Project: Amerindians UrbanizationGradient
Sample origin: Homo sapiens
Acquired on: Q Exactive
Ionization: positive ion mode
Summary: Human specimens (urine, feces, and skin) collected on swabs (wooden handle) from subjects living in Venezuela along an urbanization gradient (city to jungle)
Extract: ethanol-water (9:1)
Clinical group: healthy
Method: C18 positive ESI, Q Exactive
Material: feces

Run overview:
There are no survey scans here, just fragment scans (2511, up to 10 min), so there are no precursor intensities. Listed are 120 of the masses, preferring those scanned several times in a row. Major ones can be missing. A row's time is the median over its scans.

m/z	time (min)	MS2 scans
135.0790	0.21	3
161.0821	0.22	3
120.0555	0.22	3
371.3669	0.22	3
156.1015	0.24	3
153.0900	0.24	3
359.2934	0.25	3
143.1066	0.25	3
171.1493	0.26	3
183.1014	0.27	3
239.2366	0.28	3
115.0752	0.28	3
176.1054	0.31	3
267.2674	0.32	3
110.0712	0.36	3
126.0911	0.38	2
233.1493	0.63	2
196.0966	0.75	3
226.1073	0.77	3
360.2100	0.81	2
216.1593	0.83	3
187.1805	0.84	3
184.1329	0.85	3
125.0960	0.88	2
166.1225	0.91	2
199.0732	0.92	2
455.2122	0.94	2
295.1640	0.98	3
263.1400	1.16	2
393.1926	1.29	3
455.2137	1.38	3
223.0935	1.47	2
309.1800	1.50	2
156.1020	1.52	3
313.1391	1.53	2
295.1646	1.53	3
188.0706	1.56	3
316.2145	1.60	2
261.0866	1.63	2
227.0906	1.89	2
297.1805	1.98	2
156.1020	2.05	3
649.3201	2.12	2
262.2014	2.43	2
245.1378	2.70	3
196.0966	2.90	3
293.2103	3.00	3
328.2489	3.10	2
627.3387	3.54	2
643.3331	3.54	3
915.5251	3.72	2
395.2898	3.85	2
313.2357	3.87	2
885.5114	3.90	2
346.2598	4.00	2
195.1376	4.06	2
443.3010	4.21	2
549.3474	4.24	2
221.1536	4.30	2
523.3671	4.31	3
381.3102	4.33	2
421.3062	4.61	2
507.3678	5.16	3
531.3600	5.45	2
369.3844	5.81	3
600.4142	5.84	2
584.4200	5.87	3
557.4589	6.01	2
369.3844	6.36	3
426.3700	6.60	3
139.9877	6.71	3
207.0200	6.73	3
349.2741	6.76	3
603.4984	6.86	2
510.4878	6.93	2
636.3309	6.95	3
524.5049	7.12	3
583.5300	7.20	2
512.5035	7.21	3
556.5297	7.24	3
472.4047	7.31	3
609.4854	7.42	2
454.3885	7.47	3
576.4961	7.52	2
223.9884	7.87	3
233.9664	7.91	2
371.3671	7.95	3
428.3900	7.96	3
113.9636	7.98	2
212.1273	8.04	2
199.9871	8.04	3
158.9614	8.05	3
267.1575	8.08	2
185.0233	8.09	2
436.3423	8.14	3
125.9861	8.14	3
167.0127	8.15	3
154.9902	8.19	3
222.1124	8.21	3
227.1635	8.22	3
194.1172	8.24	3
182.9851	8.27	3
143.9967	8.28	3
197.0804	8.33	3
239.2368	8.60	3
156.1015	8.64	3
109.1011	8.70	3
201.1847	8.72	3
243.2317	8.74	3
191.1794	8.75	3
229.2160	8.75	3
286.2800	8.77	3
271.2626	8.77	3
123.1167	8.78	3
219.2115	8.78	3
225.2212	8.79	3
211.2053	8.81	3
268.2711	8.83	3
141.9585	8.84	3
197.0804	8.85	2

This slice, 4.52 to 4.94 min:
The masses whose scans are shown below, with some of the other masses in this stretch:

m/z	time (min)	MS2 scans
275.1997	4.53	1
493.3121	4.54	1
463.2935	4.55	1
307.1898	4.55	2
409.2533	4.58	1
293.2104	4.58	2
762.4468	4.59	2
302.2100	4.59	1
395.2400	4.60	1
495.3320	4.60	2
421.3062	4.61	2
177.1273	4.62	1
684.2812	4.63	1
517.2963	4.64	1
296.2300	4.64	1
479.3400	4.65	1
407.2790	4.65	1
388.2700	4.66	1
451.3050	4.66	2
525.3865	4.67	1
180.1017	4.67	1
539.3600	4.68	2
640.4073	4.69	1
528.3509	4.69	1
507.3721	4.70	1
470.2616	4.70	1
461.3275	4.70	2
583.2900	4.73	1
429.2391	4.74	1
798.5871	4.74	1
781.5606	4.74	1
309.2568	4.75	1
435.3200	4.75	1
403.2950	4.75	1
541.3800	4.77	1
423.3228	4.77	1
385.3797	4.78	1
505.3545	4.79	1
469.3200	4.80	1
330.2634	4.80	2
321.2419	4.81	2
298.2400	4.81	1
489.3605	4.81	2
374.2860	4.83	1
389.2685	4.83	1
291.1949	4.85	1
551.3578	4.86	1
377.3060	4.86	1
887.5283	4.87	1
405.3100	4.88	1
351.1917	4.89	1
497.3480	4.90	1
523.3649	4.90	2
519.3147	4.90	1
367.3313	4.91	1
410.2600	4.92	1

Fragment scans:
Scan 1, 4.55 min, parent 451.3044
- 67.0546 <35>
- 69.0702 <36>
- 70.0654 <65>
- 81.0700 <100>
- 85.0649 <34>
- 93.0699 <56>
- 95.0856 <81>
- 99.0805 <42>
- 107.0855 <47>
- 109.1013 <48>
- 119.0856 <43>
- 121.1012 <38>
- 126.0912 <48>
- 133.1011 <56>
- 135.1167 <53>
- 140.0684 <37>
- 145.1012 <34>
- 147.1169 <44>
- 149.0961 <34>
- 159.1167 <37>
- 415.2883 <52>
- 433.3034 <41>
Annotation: Low-mass fragments fit 159.1167 C12H15+, 147.1169 C11H15+, 145.1012 C11H13+, 133.1011 C10H13+, 119.0856 C9H11+, 109.1013 C8H13+, 107.0855 C8H11+, 95.0856 C7H11+, 93.0699 C7H9+, 81.0700 C6H9+, 70.0654 C4H8N+, 69.0702 C5H9+, 67.0546 C5H7+. Possible markers: 70.0654 (proline immonium).

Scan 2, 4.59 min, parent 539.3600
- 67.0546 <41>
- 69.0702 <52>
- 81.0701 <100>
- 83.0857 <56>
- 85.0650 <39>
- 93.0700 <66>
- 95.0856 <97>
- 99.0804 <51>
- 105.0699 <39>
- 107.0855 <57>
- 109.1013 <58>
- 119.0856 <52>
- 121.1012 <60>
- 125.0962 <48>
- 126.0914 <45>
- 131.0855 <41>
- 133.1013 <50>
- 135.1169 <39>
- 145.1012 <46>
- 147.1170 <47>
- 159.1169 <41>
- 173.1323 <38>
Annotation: Best ion formula, uncertain: C30H51O8+. This scan alone may not settle the call.
Peak formulas, by exact mass: m/z 67.0546 C5H7+; m/z 69.0702 C5H9+; m/z 81.0701 C6H9+; m/z 83.0857 C6H11+; m/z 85.0650 C5H9O+; m/z 93.0700 C7H9+; m/z 95.0856 C7H11+; m/z 99.0804 C6H11O+; m/z 105.0699 C8H9+; m/z 107.0855 C8H11+; m/z 109.1013 C8H13+; m/z 119.0856 C9H11+; m/z 125.0962 C8H13O+; m/z 131.0855 C10H11+; m/z 133.1013 C10H13+; m/z 145.1012 C11H13+; m/z 147.1170 C11H15+; m/z 159.1169 C12H15+; m/z 173.1323 C13H17+

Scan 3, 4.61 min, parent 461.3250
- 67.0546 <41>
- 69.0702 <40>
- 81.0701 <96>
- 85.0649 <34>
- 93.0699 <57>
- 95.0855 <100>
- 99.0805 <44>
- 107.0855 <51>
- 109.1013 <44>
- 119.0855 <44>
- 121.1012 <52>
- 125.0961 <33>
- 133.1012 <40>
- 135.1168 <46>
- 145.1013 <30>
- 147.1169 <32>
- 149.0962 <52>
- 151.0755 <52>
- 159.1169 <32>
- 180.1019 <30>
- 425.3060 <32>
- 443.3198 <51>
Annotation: The ion is C28H45O5+.
Peak formulas, by exact mass: m/z 67.0546 C5H7+; m/z 69.0702 C5H9+; m/z 81.0701 C6H9+; m/z 85.0649 C5H9O+; m/z 93.0699 C7H9+; m/z 95.0855 C7H11+; m/z 99.0805 C6H11O+; m/z 107.0855 C8H11+; m/z 109.1013 C8H13+; m/z 119.0855 C9H11+; m/z 125.0961 C8H13O+; m/z 133.1012 C10H13+; m/z 145.1013 C11H13+; m/z 147.1169 C11H15+; m/z 149.0962 C10H13O+; m/z 151.0755 C9H11O2+; m/z 159.1169 C12H15+; m/z 425.3060 C28H41O3+ (loss of 2 H2O)

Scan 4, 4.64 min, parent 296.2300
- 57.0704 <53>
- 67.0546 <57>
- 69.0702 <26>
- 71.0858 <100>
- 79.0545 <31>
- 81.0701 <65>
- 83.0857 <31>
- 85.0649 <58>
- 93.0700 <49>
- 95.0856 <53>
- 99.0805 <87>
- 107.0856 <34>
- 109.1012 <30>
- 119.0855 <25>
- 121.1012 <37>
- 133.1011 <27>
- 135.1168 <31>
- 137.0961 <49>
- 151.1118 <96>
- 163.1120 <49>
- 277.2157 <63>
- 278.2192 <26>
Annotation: The ion is C18H31O3+. What was isolated is the M+1 isotope of that ion.

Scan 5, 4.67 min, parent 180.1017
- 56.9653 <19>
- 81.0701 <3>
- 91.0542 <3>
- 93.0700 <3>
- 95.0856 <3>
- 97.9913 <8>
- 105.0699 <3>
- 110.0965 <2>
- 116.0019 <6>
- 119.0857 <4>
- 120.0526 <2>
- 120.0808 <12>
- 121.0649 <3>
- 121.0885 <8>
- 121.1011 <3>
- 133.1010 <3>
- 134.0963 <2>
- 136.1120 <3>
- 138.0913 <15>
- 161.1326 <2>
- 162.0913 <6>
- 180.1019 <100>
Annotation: The ion is C10H14NO2+.
Peak formulas, by exact mass: m/z 81.0701 C6H9+ (loss of C4H5NO2); m/z 91.0542 C7H7+ (loss of C3H7NO2); m/z 93.0700 C7H9+ (loss of C3H5NO2); m/z 95.0856 C7H11+ (loss of C3H3NO2); m/z 105.0699 C8H9+ (loss of C2H5NO2); m/z 110.0965 C7H12N+ (loss of C3H2O2); m/z 119.0857 C9H11+ (loss of CH3NO2); m/z 120.0808 C8H10N+ (loss of C2H4O2); m/z 121.0649 C8H9O+ (loss of C2H5NO); m/z 134.0963 C9H12N+ (loss of CH2O2); m/z 136.1120 C9H14N+ (loss of CO2); m/z 138.0913 C8H12NO+ (loss of C2H2O); m/z 162.0913 C10H12NO+ (loss of H2O); m/z 180.1019 C10H14NO2+ (precursor)

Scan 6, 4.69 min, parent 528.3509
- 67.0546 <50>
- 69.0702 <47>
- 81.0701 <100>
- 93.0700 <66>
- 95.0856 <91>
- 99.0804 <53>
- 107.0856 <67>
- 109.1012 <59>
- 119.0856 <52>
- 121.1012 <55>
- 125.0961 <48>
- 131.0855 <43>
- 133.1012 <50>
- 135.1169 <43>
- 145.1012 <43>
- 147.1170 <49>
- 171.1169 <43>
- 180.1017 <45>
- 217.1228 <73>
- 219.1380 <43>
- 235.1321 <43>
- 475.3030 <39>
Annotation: The ion is C28H50NO8+.
Peak formulas, by exact mass: m/z 67.0546 C5H7+; m/z 69.0702 C5H9+; m/z 81.0701 C6H9+; m/z 93.0700 C7H9+; m/z 95.0856 C7H11+; m/z 99.0804 C6H11O+; m/z 107.0856 C8H11+; m/z 109.1012 C8H13+; m/z 119.0856 C9H11+; m/z 125.0961 C8H13O+; m/z 131.0855 C10H11+; m/z 133.1012 C10H13+; m/z 145.1012 C11H13+; m/z 147.1170 C11H15+; m/z 171.1169 C13H15+; m/z 180.1017 C10H14NO2+; m/z 217.1228 C14H17O2+; m/z 219.1380 C14H19O2+; m/z 235.1321 C14H19O3+; m/z 475.3030 C28H43O6+ (loss of 2 H2O + NH3)

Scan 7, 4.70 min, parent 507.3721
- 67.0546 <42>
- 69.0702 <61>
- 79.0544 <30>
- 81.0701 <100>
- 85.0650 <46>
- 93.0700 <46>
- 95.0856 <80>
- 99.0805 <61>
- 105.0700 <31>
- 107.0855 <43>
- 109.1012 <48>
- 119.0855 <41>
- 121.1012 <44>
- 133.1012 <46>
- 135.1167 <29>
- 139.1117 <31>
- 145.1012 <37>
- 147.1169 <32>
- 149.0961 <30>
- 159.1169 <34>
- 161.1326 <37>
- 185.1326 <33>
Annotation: The ion is C30H51O6+.
Peak formulas, by exact mass: m/z 67.0546 C5H7+; m/z 69.0702 C5H9+; m/z 79.0544 C6H7+; m/z 81.0701 C6H9+; m/z 85.0650 C5H9O+; m/z 93.0700 C7H9+; m/z 95.0856 C7H11+; m/z 99.0805 C6H11O+; m/z 105.0700 C8H9+; m/z 107.0855 C8H11+; m/z 109.1012 C8H13+; m/z 119.0855 C9H11+; m/z 133.1012 C10H13+; m/z 139.1117 C9H15O+; m/z 145.1012 C11H13+; m/z 147.1169 C11H15+; m/z 149.0961 C10H13O+; m/z 159.1169 C12H15+; m/z 161.1326 C12H17+; m/z 185.1326 C14H17+

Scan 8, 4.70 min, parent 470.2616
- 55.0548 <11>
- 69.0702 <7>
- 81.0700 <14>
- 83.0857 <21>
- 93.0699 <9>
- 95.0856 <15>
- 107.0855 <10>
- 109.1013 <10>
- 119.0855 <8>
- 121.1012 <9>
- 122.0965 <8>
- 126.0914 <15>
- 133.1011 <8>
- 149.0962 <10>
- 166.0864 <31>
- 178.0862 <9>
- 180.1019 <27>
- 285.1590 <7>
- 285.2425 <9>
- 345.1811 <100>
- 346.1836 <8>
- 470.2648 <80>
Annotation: Low-mass fragments fit 133.1011 C10H13+, 122.0965 C8H12N+, 119.0855 C9H11+, 109.1013 C8H13+, 107.0855 C8H11+, 95.0856 C7H11+, 93.0699 C7H9+, 83.0857 C6H11+, 81.0700 C6H9+, 69.0702 C5H9+, 55.0548 C4H7+.

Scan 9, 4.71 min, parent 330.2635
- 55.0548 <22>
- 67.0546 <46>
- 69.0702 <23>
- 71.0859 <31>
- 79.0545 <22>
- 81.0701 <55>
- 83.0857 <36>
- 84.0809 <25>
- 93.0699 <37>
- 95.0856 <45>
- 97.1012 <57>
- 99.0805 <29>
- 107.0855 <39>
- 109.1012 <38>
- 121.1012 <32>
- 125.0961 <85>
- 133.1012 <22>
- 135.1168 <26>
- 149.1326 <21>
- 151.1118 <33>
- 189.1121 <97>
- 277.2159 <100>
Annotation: The ion is C18H36NO4+. Class: Fatty Acyls.
Peak formulas, by exact mass: m/z 55.0548 C4H7+; m/z 67.0546 C5H7+; m/z 69.0702 C5H9+; m/z 71.0859 C5H11+; m/z 79.0545 C6H7+; m/z 81.0701 C6H9+; m/z 83.0857 C6H11+; m/z 93.0699 C7H9+; m/z 95.0856 C7H11+; m/z 97.1012 C7H13+; m/z 99.0805 C6H11O+; m/z 107.0855 C8H11+; m/z 109.1012 C8H13+; m/z 125.0961 C8H13O+; m/z 133.1012 C10H13+; m/z 149.1326 C11H17+; m/z 151.1118 C10H15O+; m/z 189.1121 C9H17O4+; m/z 277.2159 C18H29O2+ (loss of 2 H2O + NH3)

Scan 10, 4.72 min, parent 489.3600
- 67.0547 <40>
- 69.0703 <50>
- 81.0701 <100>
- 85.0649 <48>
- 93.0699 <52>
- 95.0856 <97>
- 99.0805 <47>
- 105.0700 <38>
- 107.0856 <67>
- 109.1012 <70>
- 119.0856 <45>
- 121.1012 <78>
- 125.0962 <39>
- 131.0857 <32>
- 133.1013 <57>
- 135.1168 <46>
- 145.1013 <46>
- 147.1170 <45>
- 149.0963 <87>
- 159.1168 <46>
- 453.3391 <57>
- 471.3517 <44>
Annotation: The ion is C30H49O5+.
Peak formulas, by exact mass: m/z 67.0547 C5H7+; m/z 69.0703 C5H9+; m/z 81.0701 C6H9+; m/z 85.0649 C5H9O+; m/z 93.0699 C7H9+; m/z 95.0856 C7H11+; m/z 99.0805 C6H11O+; m/z 105.0700 C8H9+; m/z 107.0856 C8H11+; m/z 109.1012 C8H13+; m/z 119.0856 C9H11+; m/z 125.0962 C8H13O+; m/z 131.0857 C10H11+; m/z 133.1013 C10H13+; m/z 145.1013 C11H13+; m/z 147.1170 C11H15+; m/z 149.0963 C10H13O+; m/z 159.1168 C12H15+; m/z 453.3391 C30H45O3+ (loss of 2 H2O)

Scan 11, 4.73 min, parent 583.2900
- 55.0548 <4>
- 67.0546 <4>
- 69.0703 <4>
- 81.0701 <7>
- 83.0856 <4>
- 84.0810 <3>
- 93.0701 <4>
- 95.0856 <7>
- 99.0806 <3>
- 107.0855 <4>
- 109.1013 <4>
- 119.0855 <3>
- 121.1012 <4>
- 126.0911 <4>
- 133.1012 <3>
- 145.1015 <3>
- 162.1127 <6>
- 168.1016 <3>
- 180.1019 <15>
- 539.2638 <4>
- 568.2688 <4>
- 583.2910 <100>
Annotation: Low-mass fragments fit 145.1015 C11H13+, 133.1012 C10H13+, 119.0855 C9H11+, 109.1013 C8H13+, 107.0855 C8H11+, 95.0856 C7H11+, 93.0701 C7H9+, 84.0810 C5H10N+, 83.0856 C6H11+, 81.0701 C6H9+, 69.0703 C5H9+, 67.0546 C5H7+, 55.0548 C4H7+. Possible markers: 84.0810 (lysine or pipecolate immonium).

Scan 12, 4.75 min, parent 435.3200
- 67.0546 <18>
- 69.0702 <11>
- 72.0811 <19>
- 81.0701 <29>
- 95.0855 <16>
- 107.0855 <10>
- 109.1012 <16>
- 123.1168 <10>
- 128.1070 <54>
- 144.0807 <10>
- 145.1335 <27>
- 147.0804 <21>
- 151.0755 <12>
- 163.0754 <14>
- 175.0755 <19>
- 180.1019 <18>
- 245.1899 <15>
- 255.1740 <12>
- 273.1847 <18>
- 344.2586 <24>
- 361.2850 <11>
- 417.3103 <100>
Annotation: Formula C25H42N2O4 ([M+H]+), rings plus double bonds: 6. No structure assigned.
Peak formulas, by exact mass: m/z 67.0546 C5H7+; m/z 69.0702 C5H9+; m/z 72.0811 C4H10N+; m/z 81.0701 C6H9+; m/z 95.0855 C7H11+; m/z 107.0855 C8H11+; m/z 109.1012 C8H13+; m/z 123.1168 C9H15+; m/z 128.1070 C7H14NO+; m/z 144.0807 C10H10N+; m/z 145.1335 C7H17N2O+; m/z 147.0804 C10H11O+; m/z 151.0755 C9H11O2+; m/z 163.0754 C10H11O2+; m/z 175.0755 C11H11O2+; m/z 180.1019 C10H14NO2+; m/z 245.1899 C17H25O+; m/z 273.1847 C18H25O2+; m/z 344.2586 C22H34NO2+ (loss of C3H9NO2); m/z 361.2850 C22H37N2O2+ (loss of C3H6O2); m/z 417.3103 C25H41N2O3+ (loss of H2O)

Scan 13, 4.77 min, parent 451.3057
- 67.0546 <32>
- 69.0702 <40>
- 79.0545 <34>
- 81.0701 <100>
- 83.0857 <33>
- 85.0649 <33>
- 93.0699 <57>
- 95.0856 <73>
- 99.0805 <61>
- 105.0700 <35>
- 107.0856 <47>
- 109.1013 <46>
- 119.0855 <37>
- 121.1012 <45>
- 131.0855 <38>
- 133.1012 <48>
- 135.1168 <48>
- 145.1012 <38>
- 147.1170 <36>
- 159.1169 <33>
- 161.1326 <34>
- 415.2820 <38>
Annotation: C26H43O6+; most likely C26H42O6 as [M+H]+. No structure assigned.
Peak formulas, by exact mass: m/z 67.0546 C5H7+; m/z 69.0702 C5H9+; m/z 79.0545 C6H7+; m/z 81.0701 C6H9+; m/z 83.0857 C6H11+; m/z 85.0649 C5H9O+; m/z 93.0699 C7H9+; m/z 95.0856 C7H11+; m/z 99.0805 C6H11O+; m/z 105.0700 C8H9+; m/z 107.0856 C8H11+; m/z 109.1013 C8H13+; m/z 119.0855 C9H11+; m/z 131.0855 C10H11+; m/z 133.1012 C10H13+; m/z 145.1012 C11H13+; m/z 147.1170 C11H15+; m/z 159.1169 C12H15+; m/z 161.1326 C12H17+; m/z 415.2820 C26H39O4+ (loss of 2 H2O)

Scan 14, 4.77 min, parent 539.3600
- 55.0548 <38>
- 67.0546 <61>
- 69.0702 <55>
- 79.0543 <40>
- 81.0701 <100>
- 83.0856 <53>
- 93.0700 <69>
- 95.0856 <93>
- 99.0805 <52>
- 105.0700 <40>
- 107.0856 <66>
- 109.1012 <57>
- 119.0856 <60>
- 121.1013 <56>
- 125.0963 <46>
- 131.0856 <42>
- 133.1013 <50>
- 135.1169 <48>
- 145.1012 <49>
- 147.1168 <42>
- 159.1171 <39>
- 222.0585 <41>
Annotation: Best ion formula, uncertain: C30H51O8+. This ion alone may not settle the call.
Peak formulas, by exact mass: m/z 55.0548 C4H7+; m/z 67.0546 C5H7+; m/z 69.0702 C5H9+; m/z 79.0543 C6H7+; m/z 81.0701 C6H9+; m/z 83.0856 C6H11+; m/z 93.0700 C7H9+; m/z 95.0856 C7H11+; m/z 99.0805 C6H11O+; m/z 105.0700 C8H9+; m/z 107.0856 C8H11+; m/z 109.1012 C8H13+; m/z 119.0856 C9H11+; m/z 125.0963 C8H13O+; m/z 131.0856 C10H11+; m/z 133.1013 C10H13+; m/z 145.1012 C11H13+; m/z 147.1168 C11H15+; m/z 159.1171 C12H15+

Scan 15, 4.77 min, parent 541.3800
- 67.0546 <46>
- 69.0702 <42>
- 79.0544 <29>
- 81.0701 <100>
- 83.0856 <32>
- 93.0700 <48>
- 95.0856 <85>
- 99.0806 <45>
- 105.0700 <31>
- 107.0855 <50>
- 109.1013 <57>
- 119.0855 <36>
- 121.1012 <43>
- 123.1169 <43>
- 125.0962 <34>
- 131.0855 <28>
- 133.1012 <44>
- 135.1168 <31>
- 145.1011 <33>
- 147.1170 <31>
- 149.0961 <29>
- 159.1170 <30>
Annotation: Low-mass fragments fit 159.1170 C12H15+, 147.1170 C11H15+, 145.1011 C11H13+, 133.1012 C10H13+, 131.0855 C10H11+, 123.1169 C9H15+, 119.0855 C9H11+, 109.1013 C8H13+, 107.0855 C8H11+, 105.0700 C8H9+, 95.0856 C7H11+, 93.0700 C7H9+, 83.0856 C6H11+, 81.0701 C6H9+, 79.0544 C6H7+, 69.0702 C5H9+, 67.0546 C5H7+.

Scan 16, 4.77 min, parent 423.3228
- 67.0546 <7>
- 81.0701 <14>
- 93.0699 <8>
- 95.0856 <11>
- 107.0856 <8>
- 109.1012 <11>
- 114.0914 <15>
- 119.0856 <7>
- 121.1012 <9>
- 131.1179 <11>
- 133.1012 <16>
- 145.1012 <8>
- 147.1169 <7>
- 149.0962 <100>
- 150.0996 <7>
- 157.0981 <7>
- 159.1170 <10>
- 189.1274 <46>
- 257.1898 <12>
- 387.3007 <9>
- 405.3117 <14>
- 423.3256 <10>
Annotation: The ion is C29H43O2+. Class: Prenol lipids.
Peak formulas, by exact mass: m/z 67.0546 C5H7+; m/z 81.0701 C6H9+; m/z 93.0699 C7H9+; m/z 95.0856 C7H11+; m/z 107.0856 C8H11+; m/z 109.1012 C8H13+; m/z 119.0856 C9H11+; m/z 133.1012 C10H13+; m/z 145.1012 C11H13+; m/z 147.1169 C11H15+; m/z 149.0962 C10H13O+; m/z 159.1170 C12H15+; m/z 189.1274 C13H17O+; m/z 257.1898 C18H25O+; m/z 423.3256 C29H43O2+ (precursor)

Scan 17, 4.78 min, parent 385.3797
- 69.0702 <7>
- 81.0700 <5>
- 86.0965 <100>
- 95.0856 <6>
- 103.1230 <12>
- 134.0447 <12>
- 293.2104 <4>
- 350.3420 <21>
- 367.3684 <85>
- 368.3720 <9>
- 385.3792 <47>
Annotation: Level 3: related to the [M+H]+ ion of 3-hydroxytetradecanoyl cadaverine, CCCCCCCCCCCC(O)CC(=O)NCCCCCN, with +C4H8 (+56.0626 Da). Likely C23H48N2O2, observed as [M+H]+. The formula is firmer than the structure.
Peak formulas, by exact mass: m/z 69.0702 C5H9+; m/z 81.0700 C6H9+; m/z 86.0965 C5H12N+; m/z 103.1230 C5H15N2+; m/z 350.3420 C23H44NO+ (loss of H2O + NH3); m/z 367.3684 C23H47N2O+ (loss of H2O); m/z 385.3792 C23H49N2O2+ (precursor)

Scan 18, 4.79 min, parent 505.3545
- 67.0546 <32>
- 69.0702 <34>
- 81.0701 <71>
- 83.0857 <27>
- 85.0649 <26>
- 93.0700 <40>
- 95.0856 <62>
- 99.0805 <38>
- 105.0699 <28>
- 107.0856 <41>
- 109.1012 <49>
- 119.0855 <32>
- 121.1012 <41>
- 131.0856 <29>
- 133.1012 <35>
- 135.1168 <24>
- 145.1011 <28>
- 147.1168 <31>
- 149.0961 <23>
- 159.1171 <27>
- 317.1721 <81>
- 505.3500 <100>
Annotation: Best ion formula, uncertain: C30H49O6+.
Peak formulas, by exact mass: m/z 67.0546 C5H7+; m/z 69.0702 C5H9+; m/z 81.0701 C6H9+; m/z 83.0857 C6H11+; m/z 85.0649 C5H9O+; m/z 93.0700 C7H9+; m/z 95.0856 C7H11+; m/z 99.0805 C6H11O+; m/z 105.0699 C8H9+; m/z 107.0856 C8H11+; m/z 109.1012 C8H13+; m/z 119.0855 C9H11+; m/z 131.0856 C10H11+; m/z 133.1012 C10H13+; m/z 145.1011 C11H13+; m/z 147.1168 C11H15+; m/z 149.0961 C10H13O+; m/z 159.1171 C12H15+; m/z 505.3500 C30H49O6+ (precursor)

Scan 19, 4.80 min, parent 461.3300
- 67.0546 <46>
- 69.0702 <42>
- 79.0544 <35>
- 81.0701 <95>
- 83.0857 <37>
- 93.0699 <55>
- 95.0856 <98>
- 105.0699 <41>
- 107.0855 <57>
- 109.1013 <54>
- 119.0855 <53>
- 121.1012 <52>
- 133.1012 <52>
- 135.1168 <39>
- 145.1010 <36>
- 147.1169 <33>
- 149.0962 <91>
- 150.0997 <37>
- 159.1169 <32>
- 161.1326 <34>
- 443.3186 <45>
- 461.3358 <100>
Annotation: Ranked ion formulas (unconfirmed): C25H49O5S+, score 0.41. Mass differences fit H2O to 443.3186. Low-mass fragments fit 161.1326 C12H17+, 159.1169 C12H15+, 147.1169 C11H15+, 145.1010 C11H13+, 133.1012 C10H13+, 119.0855 C9H11+, 109.1013 C8H13+, 107.0855 C8H11+, 105.0699 C8H9+, 95.0856 C7H11+, 93.0699 C7H9+, 83.0857 C6H11+, 81.0701 C6H9+, 79.0544 C6H7+, 69.0702 C5H9+, 67.0546 C5H7+.

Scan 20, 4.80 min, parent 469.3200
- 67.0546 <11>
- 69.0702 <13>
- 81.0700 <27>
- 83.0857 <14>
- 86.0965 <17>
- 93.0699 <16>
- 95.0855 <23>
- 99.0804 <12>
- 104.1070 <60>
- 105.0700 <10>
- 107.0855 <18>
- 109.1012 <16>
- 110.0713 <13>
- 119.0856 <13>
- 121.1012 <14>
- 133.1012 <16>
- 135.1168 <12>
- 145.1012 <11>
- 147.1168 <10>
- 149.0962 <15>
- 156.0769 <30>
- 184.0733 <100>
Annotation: Low-mass fragments fit 147.1168 C11H15+, 145.1012 C11H13+, 133.1012 C10H13+, 119.0856 C9H11+, 109.1012 C8H13+, 107.0855 C8H11+, 105.0700 C8H9+, 104.1070 C5H14NO+, 95.0855 C7H11+, 93.0699 C7H9+, 86.0965 C5H12N+, 83.0857 C6H11+, 81.0700 C6H9+, 69.0702 C5H9+, 67.0546 C5H7+. Possible markers: 104.1070 (choline).

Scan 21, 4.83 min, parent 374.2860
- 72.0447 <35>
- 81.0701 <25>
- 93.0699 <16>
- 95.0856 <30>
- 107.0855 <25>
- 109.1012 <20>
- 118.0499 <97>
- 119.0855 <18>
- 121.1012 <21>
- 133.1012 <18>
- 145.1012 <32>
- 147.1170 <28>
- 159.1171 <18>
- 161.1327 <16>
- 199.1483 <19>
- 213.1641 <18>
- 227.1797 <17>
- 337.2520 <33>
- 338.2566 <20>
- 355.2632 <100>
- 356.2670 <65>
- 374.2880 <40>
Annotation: Low-mass fragments fit 161.1327 C12H17+, 159.1171 C12H15+, 147.1170 C11H15+, 145.1012 C11H13+, 133.1012 C10H13+, 119.0855 C9H11+, 118.0499 C4H8NO3+, 109.1012 C8H13+, 107.0855 C8H11+, 95.0856 C7H11+, 93.0699 C7H9+, 81.0701 C6H9+, 72.0447 C3H6NO+.

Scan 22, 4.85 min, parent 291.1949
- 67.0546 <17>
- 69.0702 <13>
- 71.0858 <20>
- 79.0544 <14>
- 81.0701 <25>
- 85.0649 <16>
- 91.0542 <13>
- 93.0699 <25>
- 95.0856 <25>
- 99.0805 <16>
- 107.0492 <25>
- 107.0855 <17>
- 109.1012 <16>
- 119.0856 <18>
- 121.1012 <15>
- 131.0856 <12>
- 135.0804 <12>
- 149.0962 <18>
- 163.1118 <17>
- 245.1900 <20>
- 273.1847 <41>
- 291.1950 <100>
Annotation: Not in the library, but it fragments like FA 18:4 offset by +13.9793 = +O -H2. That gives C18H26O3 ([M+H]+). Probably CH2 oxidized to a carbonyl; the site is not known. The scaffold is a hypothesis.
Peak formulas, by exact mass: m/z 67.0546 C5H7+; m/z 69.0702 C5H9+; m/z 71.0858 C5H11+; m/z 79.0544 C6H7+; m/z 81.0701 C6H9+; m/z 85.0649 C5H9O+; m/z 91.0542 C7H7+; m/z 93.0699 C7H9+; m/z 95.0856 C7H11+; m/z 99.0805 C6H11O+; m/z 107.0492 C7H7O+; m/z 107.0855 C8H11+; m/z 109.1012 C8H13+; m/z 119.0856 C9H11+; m/z 131.0856 C10H11+; m/z 135.0804 C9H11O+; m/z 149.0962 C10H13O+; m/z 163.1118 C11H15O+; m/z 273.1847 C18H25O2+ (loss of H2O); m/z 291.1950 C18H27O3+ (precursor)

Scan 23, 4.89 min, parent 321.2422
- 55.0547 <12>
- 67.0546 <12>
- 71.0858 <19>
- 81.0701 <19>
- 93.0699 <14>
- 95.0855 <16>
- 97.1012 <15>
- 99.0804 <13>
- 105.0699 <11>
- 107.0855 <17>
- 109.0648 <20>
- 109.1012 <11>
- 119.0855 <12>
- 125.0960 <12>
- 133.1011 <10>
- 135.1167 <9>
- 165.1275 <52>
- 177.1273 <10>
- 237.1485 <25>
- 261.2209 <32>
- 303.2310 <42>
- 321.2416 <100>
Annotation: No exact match. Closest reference: 8-hydroxy-8-(3-octyloxiran-2-yl)octanoic acid, CCCCCCCCC1OC1C(O)CCCCCCC(=O)O ([M+H-2H2O]+ 279.2319), shifted by +42.0106 (+C2H2O). That gives C20H33O3+. Treat the relationship as a lead only.
Peak formulas, by exact mass: m/z 55.0547 C4H7+; m/z 67.0546 C5H7+; m/z 71.0858 C5H11+; m/z 81.0701 C6H9+; m/z 93.0699 C7H9+; m/z 95.0855 C7H11+; m/z 97.1012 C7H13+; m/z 99.0804 C6H11O+; m/z 105.0699 C8H9+; m/z 107.0855 C8H11+; m/z 109.0648 C7H9O+; m/z 109.1012 C8H13+; m/z 119.0855 C9H11+; m/z 125.0960 C8H13O+; m/z 133.1011 C10H13+; m/z 165.1275 C11H17O+; m/z 177.1273 C12H17O+; m/z 237.1485 C14H21O3+ (loss of C6H12); m/z 261.2209 C18H29O+ (loss of C2H4O2); m/z 303.2310 C20H31O2+ (loss of H2O); m/z 321.2416 C20H33O3+ (precursor)

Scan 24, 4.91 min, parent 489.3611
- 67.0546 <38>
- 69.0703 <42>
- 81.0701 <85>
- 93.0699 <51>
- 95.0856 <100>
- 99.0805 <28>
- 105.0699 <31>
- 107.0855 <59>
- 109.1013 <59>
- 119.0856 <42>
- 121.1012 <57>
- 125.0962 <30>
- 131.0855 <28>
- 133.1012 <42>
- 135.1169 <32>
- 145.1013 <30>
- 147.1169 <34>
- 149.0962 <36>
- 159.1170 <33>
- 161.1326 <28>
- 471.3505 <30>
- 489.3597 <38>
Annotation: The ion is C30H49O5+.
Peak formulas, by exact mass: m/z 67.0546 C5H7+; m/z 69.0703 C5H9+; m/z 81.0701 C6H9+; m/z 93.0699 C7H9+; m/z 95.0856 C7H11+; m/z 99.0805 C6H11O+; m/z 105.0699 C8H9+; m/z 107.0855 C8H11+; m/z 109.1013 C8H13+; m/z 119.0856 C9H11+; m/z 125.0962 C8H13O+; m/z 131.0855 C10H11+; m/z 133.1012 C10H13+; m/z 145.1013 C11H13+; m/z 147.1169 C11H15+; m/z 149.0962 C10H13O+; m/z 159.1170 C12H15+; m/z 161.1326 C12H17+; m/z 471.3505 C30H47O4+ (loss of H2O); m/z 489.3597 C30H49O5+ (precursor)

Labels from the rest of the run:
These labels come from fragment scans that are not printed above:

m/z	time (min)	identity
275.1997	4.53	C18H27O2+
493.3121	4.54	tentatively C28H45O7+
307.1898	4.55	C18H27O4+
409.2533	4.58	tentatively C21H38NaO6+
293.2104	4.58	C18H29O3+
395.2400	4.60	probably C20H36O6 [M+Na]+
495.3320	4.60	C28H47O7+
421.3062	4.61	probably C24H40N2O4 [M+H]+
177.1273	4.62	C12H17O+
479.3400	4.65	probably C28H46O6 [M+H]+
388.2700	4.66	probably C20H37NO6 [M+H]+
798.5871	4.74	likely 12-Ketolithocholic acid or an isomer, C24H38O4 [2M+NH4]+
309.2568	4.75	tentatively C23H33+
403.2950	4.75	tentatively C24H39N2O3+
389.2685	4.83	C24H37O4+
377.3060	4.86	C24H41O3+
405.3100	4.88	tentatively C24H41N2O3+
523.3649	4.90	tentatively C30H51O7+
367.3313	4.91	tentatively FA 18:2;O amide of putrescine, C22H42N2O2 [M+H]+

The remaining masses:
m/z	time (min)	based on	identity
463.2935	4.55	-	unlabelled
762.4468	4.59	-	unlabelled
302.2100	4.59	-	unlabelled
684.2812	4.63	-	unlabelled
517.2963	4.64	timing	probably [M+K]+ of the molecule that gives 479.3400 (C28H46O6)
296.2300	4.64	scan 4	perhaps an isotope peak of C18H31O3+
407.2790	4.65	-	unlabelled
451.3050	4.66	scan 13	probably C26H42O6 [M+H]+
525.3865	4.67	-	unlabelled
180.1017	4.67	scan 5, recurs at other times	C10H14NO2+ (perhaps background, or a peak's tail)
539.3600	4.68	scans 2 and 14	tentatively C30H51O8+
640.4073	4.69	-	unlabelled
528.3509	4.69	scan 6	C28H50NO8+
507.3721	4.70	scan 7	C30H51O6+
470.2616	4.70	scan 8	unlabelled
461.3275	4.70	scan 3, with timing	probably [M+H-H2O]+ of the molecule that gives 479.3400 (C28H46O6)
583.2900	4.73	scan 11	unlabelled
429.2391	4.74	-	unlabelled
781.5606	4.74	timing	probably [2M+H]+ of the molecule that gives 798.5871 (likely 12-Ketolithocholic acid or an isomer)
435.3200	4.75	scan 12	probably C25H42N2O4 [M+H]+
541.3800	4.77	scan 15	unlabelled
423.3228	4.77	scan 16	C29H43O2+
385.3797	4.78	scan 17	probably C23H48N2O2 [M+H]+
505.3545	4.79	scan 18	tentatively C30H49O6+
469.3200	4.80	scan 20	unlabelled
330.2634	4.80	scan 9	C18H36NO4+
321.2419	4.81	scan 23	C20H33O3+
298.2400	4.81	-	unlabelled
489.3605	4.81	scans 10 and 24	C30H49O5+
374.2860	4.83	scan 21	unlabelled
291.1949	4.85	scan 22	probably C18H26O3 [M+H]+
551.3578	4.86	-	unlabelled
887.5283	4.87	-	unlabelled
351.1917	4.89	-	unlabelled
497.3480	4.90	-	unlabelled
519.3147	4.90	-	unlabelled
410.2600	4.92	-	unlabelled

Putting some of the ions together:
- At 4.65 min, 3 masses probably come from one molecule, C28H46O6: 479.3400 [M+H]+, 517.2963 [M+K]+ and 461.3275 [M+H-H2O]+.
- At 4.74 min, 2 masses probably come from one molecule, likely 12-Ketolithocholic acid or an isomer (C24H38O4): 798.5871 [2M+NH4]+ and 781.5606 [2M+H]+.